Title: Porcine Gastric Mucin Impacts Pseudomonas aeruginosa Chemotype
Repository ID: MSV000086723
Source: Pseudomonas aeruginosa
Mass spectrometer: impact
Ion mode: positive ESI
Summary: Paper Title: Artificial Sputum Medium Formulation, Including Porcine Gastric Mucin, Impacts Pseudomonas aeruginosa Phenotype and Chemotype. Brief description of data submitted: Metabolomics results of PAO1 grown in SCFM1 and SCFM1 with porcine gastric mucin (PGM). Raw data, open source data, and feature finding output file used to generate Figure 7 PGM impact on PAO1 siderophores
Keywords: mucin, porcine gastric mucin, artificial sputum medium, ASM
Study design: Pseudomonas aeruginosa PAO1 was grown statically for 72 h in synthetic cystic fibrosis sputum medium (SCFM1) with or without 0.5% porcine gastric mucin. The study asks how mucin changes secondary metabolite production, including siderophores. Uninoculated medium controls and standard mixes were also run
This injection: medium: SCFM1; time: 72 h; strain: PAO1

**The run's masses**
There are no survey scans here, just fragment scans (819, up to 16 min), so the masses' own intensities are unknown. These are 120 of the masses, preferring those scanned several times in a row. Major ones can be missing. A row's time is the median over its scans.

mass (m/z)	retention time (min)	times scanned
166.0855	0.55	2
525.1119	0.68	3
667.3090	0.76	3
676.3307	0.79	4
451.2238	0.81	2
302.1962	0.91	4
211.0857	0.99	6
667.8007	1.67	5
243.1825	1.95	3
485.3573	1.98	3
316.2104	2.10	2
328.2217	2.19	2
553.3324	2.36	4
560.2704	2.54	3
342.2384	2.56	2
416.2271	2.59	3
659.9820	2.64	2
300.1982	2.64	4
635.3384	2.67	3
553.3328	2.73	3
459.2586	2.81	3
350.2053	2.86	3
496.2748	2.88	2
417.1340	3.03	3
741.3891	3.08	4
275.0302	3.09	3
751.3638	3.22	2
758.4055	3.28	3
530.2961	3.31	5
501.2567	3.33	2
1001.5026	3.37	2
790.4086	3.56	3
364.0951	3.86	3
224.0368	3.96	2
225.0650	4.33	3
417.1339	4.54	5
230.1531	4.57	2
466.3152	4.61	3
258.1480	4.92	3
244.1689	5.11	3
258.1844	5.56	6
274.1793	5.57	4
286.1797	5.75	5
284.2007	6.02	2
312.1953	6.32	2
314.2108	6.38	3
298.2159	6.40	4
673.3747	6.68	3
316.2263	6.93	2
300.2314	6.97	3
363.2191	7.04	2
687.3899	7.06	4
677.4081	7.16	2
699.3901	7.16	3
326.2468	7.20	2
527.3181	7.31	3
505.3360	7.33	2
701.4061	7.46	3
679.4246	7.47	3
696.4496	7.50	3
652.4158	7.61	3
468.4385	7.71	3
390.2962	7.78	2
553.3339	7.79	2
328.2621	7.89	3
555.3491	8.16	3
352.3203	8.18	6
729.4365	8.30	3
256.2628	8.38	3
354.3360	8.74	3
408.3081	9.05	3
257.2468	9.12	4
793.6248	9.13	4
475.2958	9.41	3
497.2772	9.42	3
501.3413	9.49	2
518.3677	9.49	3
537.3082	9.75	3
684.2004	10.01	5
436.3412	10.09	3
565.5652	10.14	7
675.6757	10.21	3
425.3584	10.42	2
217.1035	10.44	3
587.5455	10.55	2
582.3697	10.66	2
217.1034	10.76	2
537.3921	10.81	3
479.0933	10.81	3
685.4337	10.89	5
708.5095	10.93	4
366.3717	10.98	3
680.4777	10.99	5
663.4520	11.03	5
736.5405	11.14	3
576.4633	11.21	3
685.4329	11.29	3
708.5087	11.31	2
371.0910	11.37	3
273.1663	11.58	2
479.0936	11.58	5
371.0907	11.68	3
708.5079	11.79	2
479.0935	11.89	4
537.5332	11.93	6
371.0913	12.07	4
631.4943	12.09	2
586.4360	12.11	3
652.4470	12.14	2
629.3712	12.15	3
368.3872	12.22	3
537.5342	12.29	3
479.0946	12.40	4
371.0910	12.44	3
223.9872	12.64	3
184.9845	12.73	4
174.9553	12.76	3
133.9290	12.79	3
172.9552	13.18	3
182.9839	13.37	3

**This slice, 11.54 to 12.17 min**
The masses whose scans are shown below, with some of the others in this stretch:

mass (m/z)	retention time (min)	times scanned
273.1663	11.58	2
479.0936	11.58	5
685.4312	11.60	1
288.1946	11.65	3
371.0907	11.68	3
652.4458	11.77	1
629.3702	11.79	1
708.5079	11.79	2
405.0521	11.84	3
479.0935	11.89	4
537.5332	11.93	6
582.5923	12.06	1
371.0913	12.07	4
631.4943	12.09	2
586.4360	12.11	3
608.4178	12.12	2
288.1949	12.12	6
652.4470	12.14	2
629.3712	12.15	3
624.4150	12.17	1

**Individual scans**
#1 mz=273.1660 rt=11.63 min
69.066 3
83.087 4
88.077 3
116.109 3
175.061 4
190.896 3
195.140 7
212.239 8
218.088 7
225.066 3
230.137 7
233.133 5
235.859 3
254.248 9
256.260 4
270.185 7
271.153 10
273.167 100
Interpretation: Unknown.

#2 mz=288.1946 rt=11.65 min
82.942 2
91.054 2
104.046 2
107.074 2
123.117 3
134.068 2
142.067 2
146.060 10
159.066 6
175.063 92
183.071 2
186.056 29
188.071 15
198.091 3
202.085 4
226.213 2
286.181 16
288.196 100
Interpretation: Best ion formula, uncertain: C18H26NO2+. Confidence 0.89. Class: Quinolines and derivatives. This scan alone may not settle the call.

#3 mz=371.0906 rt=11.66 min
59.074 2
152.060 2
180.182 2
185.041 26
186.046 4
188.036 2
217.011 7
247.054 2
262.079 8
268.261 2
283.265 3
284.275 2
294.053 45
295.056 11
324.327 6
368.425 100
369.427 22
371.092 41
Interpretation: Best ion formula, uncertain: C24H19S2+.

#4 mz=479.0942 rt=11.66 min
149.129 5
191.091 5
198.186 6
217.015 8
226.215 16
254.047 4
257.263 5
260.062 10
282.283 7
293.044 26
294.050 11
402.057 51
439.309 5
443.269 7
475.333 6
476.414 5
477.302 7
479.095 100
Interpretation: Best ion formula, uncertain: C30H23S3+. Confidence 0.65.
Ranked candidates:
  0.38 phenyl-bis(4-phenylsulfanylphenyl)sulfanium, c1ccc(Sc2ccc([S+](c3ccccc3)c3ccc(Sc4ccccc4)cc3)cc2)cc1 as [M]+
  0.10 c1ccc(Sc2ccc(Sc3ccc([S+](c4ccccc4)c4ccccc4)cc3)cc2)cc1 as [M]+
  0.04 Sc1ccc(-c2ccc(-c3ccc(Sc4ccc(Sc5ccccc5)cc4)cc3)cc2)cc1 as [M+H]+
  0.04 c1ccc(Sc2ccc(Sc3ccccc3-c3ccc(Sc4ccccc4)cc3)cc2)cc1 as [M+H]+
  0.44 something else

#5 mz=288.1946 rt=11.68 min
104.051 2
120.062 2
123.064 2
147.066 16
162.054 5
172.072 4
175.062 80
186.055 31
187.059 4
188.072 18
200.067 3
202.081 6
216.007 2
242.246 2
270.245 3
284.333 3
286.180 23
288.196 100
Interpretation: Best ion formula, uncertain: C18H26NO2+. Confidence 0.89. Class: Quinolines and derivatives. This scan alone may not settle the call.

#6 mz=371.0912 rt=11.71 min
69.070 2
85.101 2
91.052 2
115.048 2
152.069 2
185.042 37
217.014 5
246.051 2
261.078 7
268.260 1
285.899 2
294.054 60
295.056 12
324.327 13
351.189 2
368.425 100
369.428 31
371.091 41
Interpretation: Best ion formula, uncertain: C24H19S2+.

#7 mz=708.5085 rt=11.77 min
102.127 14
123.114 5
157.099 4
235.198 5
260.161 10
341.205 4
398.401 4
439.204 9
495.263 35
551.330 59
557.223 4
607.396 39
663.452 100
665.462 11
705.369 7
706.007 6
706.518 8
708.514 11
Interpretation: Mass differences fit C2H7N to 663.452. Small ions: 102.127 C6H16N+.

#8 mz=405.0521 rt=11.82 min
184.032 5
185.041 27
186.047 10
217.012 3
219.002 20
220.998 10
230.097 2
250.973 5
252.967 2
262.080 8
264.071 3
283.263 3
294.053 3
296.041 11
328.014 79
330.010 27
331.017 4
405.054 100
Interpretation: Likely formula C24H18ClS2 ([M]+, ion C24H18ClS2+). Confidence 0.87.
Ranked candidates for C24H18ClS2 [M]+:
  0.18 Clc1ccc(Sc2ccc([S+](c3ccccc3)c3ccccc3)cc2)cc1 (in silico)
  0.08 (4-chlorophenyl)-phenyl-(4-phenylsulfanylphenyl)sulfanium, Clc1ccc([S+](c2ccccc2)c2ccc(Sc3ccccc3)cc2)cc1
  0.74 something else

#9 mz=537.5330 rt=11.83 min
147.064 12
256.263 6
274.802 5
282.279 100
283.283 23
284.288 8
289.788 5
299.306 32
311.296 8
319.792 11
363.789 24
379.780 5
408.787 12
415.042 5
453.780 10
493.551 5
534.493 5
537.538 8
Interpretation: Likely formula C34H68N2O2 ([M+H]+, ion C34H69N2O2+). Confidence 0.73. Class: Fatty Acyls.
Ranked candidates for C34H68N2O2 [M+H]+:
  0.38 N-[2-(hexadecanoylamino)ethyl]hexadecanamide, CCCCCCCCCCCCCCCC(=O)NCCNC(=O)CCCCCCCCCCCCCCC
  0.04 2-hexyl-N-[2-(2-hexyldecanoylamino)ethyl]decanamide, CCCCCCCCC(CCCCCC)C(=O)NCCNC(=O)C(CCCCCC)CCCCCCCC
  0.58 something else

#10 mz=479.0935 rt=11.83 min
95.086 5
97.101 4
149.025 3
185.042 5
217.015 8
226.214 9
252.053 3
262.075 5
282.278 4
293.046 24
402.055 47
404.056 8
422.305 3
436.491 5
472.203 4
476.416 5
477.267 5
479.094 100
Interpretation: Composition C30H23S3+; not identified further. This scan alone may not settle the call.

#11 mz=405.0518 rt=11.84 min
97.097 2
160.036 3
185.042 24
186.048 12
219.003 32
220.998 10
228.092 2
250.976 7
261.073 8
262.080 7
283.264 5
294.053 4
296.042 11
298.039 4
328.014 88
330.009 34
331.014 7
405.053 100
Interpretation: Likely formula C24H18ClS2 ([M]+, ion C24H18ClS2+). Confidence 0.87.
Ranked candidates for C24H18ClS2 [M]+:
  0.18 Clc1ccc(Sc2ccc([S+](c3ccccc3)c3ccccc3)cc2)cc1 (in silico)
  0.08 (4-chlorophenyl)-phenyl-(4-phenylsulfanylphenyl)sulfanium, Clc1ccc([S+](c2ccccc2)c2ccc(Sc3ccccc3)cc2)cc1
  0.74 something else

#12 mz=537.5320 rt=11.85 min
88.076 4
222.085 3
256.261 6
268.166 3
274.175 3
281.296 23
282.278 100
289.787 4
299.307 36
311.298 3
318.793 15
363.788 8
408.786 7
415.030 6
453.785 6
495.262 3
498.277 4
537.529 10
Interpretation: Best ion formula, uncertain: C34H69N2O2+. This scan alone may not settle the call. Confidence 0.81.
Ranked candidates for C34H68N2O2 [M+H]+:
  0.28 N-[2-(hexadecanoylamino)ethyl]hexadecanamide, CCCCCCCCCCCCCCCC(=O)NCCNC(=O)CCCCCCCCCCCCCCC
  0.03 2-hexyl-N-[2-(2-hexyldecanoylamino)ethyl]decanamide, CCCCCCCCC(CCCCCC)C(=O)NCCNC(=O)C(CCCCCC)CCCCCCCC
  0.69 something else

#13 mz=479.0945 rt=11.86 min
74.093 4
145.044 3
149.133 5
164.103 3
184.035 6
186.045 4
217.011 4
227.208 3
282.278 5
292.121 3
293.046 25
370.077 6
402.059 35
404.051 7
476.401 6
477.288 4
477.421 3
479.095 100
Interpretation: Composition C30H23S3+; not identified further. This scan alone may not settle the call.

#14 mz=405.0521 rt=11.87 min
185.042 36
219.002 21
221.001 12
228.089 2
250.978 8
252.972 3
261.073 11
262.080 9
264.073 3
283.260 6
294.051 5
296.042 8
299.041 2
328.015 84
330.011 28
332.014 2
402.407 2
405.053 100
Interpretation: Likely formula C24H18ClS2 ([M]+, ion C24H18ClS2+). Confidence 0.88.
Ranked candidates for C24H18ClS2 [M]+:
  0.18 Clc1ccc(Sc2ccc([S+](c3ccccc3)c3ccccc3)cc2)cc1 (in silico)
  0.08 (4-chlorophenyl)-phenyl-(4-phenylsulfanylphenyl)sulfanium, Clc1ccc([S+](c2ccccc2)c2ccc(Sc3ccccc3)cc2)cc1
  0.74 something else

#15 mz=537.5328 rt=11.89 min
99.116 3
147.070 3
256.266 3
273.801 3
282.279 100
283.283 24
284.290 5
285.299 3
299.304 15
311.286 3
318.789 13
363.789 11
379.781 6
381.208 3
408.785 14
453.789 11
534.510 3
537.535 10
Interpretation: Best ion formula, uncertain: C34H69N2O2+. This scan alone may not settle the call. Confidence 0.81.
Ranked candidates for C34H68N2O2 [M+H]+:
  0.28 N-[2-(hexadecanoylamino)ethyl]hexadecanamide, CCCCCCCCCCCCCCCC(=O)NCCNC(=O)CCCCCCCCCCCCCCC
  0.03 2-hexyl-N-[2-(2-hexyldecanoylamino)ethyl]decanamide, CCCCCCCCC(CCCCCC)C(=O)NCCNC(=O)C(CCCCCC)CCCCCCCC
  0.69 something else

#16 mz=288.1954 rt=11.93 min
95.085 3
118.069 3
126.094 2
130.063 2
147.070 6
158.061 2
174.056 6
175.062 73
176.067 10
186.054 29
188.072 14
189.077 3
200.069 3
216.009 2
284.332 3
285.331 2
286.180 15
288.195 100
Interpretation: Best ion formula, uncertain: C18H26NO2+. Confidence 0.89. Class: Quinolines and derivatives. This scan alone may not settle the call.

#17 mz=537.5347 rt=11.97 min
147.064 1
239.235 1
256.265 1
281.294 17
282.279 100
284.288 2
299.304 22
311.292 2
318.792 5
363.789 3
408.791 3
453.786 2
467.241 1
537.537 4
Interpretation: Likely N-[2-(hexadecanoylamino)ethyl]hexadecanamide, CCCCCCCCCCCCCCCC(=O)NCCNC(=O)CCCCCCCCCCCCCCC or a close isomer (C34H68N2O2, [M+H]+). Confidence 0.72. Class: Fatty Acyls.

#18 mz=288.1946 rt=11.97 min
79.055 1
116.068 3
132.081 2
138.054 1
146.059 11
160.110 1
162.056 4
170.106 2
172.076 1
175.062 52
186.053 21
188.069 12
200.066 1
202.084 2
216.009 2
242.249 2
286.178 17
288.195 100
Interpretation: Best ion formula, uncertain: C18H26NO2+. Confidence 0.89. Class: Quinolines and derivatives. This scan alone may not settle the call.

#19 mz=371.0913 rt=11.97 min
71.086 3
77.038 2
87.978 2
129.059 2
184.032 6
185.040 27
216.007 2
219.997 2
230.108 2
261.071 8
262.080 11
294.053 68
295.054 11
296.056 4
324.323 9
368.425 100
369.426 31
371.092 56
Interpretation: Best ion formula, uncertain: C24H19S2+.

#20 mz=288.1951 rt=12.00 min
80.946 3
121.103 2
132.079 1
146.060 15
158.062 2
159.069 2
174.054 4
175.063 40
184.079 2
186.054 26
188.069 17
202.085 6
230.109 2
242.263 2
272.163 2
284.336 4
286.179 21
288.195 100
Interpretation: Composition C18H26NO2+; not identified further.

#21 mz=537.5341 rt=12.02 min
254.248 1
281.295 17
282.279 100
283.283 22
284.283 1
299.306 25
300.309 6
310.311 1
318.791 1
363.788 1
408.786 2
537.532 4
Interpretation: Tentatively N-[2-(hexadecanoylamino)ethyl]hexadecanamide, CCCCCCCCCCCCCCCC(=O)NCCNC(=O)CCCCCCCCCCCCCCC or a related isomer (C34H68N2O2, [M+H]+). Confidence 0.68. Class: Fatty Acyls.

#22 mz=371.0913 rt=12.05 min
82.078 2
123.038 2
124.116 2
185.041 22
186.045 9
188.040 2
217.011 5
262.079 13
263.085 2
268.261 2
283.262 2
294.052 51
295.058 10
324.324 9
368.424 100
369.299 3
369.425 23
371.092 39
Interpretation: Best ion formula, uncertain: C24H19S2+.

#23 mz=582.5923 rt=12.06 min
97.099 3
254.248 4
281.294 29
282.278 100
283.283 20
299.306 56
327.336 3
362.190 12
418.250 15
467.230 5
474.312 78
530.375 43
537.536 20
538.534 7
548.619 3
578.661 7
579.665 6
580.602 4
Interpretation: Likely formula C36H72N2O2 ([M+NH4]+, ion C36H76N3O2+). Confidence 0.70.
Ranked candidates for C36H72N2O2 [M+NH4]+:
  0.44 N-[2-(hexadecanoylamino)ethyl]octadecanamide, CCCCCCCCCCCCCCCCCC(=O)NCCNC(=O)CCCCCCCCCCCCCCC
  0.56 something else

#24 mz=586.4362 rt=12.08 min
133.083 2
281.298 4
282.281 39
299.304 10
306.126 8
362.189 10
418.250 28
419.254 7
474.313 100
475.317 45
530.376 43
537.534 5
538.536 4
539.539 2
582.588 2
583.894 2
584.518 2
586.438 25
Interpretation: Likely formula C36H60NO3P ([M+H]+, ion C36H61NO3P+). Confidence 0.77. Class: Benzene and substituted derivatives. This scan alone may not settle the call.
Ranked candidates for C36H60NO3P [M+H]+:
  0.09 CCCCN(CCCC)P(=O)(Oc1ccc(C(C)(C)C)cc1C(C)(C)C)Oc1ccc(C(C)(C)C)cc1C(C)(C)C (in silico)
  0.03 CC(C)(C)c1cc(C(C)(C)C)c(OP(N)(=O)Oc2c(C(C)(C)C)cc(C(C)(C)C)cc2C(C)(C)C)c(C(C)(C)C)c1 (in silico)
  0.88 something else

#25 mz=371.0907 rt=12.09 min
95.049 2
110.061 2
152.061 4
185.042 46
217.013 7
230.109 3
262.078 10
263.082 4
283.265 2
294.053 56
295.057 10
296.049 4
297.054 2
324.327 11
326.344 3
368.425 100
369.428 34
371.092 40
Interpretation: Best ion formula, uncertain: C24H19S2+.

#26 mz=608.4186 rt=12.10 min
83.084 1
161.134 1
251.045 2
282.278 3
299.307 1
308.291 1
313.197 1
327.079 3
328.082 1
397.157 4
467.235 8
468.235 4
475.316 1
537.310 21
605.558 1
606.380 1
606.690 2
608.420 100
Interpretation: Elutes with scan 24, and together they fit one molecule, C36H60NO3P, as [M+H]+ there and [M+Na]+ here. That would make the ion C36H60NNaO3P+.

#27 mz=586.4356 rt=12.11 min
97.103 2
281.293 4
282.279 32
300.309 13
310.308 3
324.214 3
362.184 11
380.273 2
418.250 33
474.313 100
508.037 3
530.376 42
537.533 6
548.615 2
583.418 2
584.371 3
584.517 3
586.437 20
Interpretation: Likely formula C36H60NO3P ([M+H]+, ion C36H61NO3P+). Confidence 0.76. Class: Benzene and substituted derivatives. This scan alone may not settle the call.
Ranked candidates for C36H60NO3P [M+H]+:
  0.09 CCCCN(CCCC)P(=O)(Oc1ccc(C(C)(C)C)cc1C(C)(C)C)Oc1ccc(C(C)(C)C)cc1C(C)(C)C (in silico)
  0.03 CC(C)(C)c1cc(C(C)(C)C)c(OP(N)(=O)Oc2c(C(C)(C)C)cc(C(C)(C)C)cc2C(C)(C)C)c(C(C)(C)C)c1 (in silico)
  0.88 something else

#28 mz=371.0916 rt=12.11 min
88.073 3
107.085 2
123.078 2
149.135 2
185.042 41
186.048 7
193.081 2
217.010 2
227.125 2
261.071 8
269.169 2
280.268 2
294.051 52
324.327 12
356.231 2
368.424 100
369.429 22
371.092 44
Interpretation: Best ion formula, uncertain: C24H19S2+.

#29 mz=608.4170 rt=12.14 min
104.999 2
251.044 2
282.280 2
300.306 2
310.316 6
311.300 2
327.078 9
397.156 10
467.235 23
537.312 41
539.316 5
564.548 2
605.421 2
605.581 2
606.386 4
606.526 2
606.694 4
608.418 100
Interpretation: Comes out with scan 24, and the two masses fit one molecule, C36H60NO3P, as [M+H]+ there and [M+Na]+ here. That would make the ion C36H60NNaO3P+.

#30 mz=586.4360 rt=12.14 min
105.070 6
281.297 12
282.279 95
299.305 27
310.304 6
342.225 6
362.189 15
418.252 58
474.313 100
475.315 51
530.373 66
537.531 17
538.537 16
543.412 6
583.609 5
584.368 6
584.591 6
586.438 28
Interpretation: Best ion formula, uncertain: C36H61NO3P+. This scan alone may not settle the call.

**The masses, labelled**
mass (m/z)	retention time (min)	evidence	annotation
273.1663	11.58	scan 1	no label
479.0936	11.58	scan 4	tentatively C30H23S3+
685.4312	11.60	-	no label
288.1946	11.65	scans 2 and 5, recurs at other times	tentatively C18H26NO2+ (perhaps background, or a peak's tail)
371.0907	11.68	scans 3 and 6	tentatively C24H19S2+
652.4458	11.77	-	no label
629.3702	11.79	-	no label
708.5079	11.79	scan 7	no label
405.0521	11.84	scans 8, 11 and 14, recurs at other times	probably C24H18ClS2 [M]+ (perhaps background, or a peak's tail)
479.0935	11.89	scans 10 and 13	probably C30H23S3+
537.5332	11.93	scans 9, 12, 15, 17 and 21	likely N-[2-(hexadecanoylamino)ethyl]hexadecanamide or an isomer, C34H68N2O2 [M+H]+, usually a lab contaminant
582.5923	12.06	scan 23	probably C36H72N2O2 [M+NH4]+
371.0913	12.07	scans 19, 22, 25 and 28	tentatively C24H19S2+
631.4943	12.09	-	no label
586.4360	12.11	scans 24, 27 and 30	probably C36H60NO3P [M+H]+
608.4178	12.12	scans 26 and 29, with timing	probably [M+Na]+ of the molecule that gives 586.4360 (C36H60NO3P)
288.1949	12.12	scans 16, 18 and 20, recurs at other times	tentatively C18H26NO2+ (perhaps background, or a peak's tail)
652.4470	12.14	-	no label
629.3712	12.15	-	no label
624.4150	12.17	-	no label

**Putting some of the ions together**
- At 12.11 min, 2 masses probably come from one molecule, C36H60NO3P: 586.4360 [M+H]+ and 608.4178 [M+Na]+.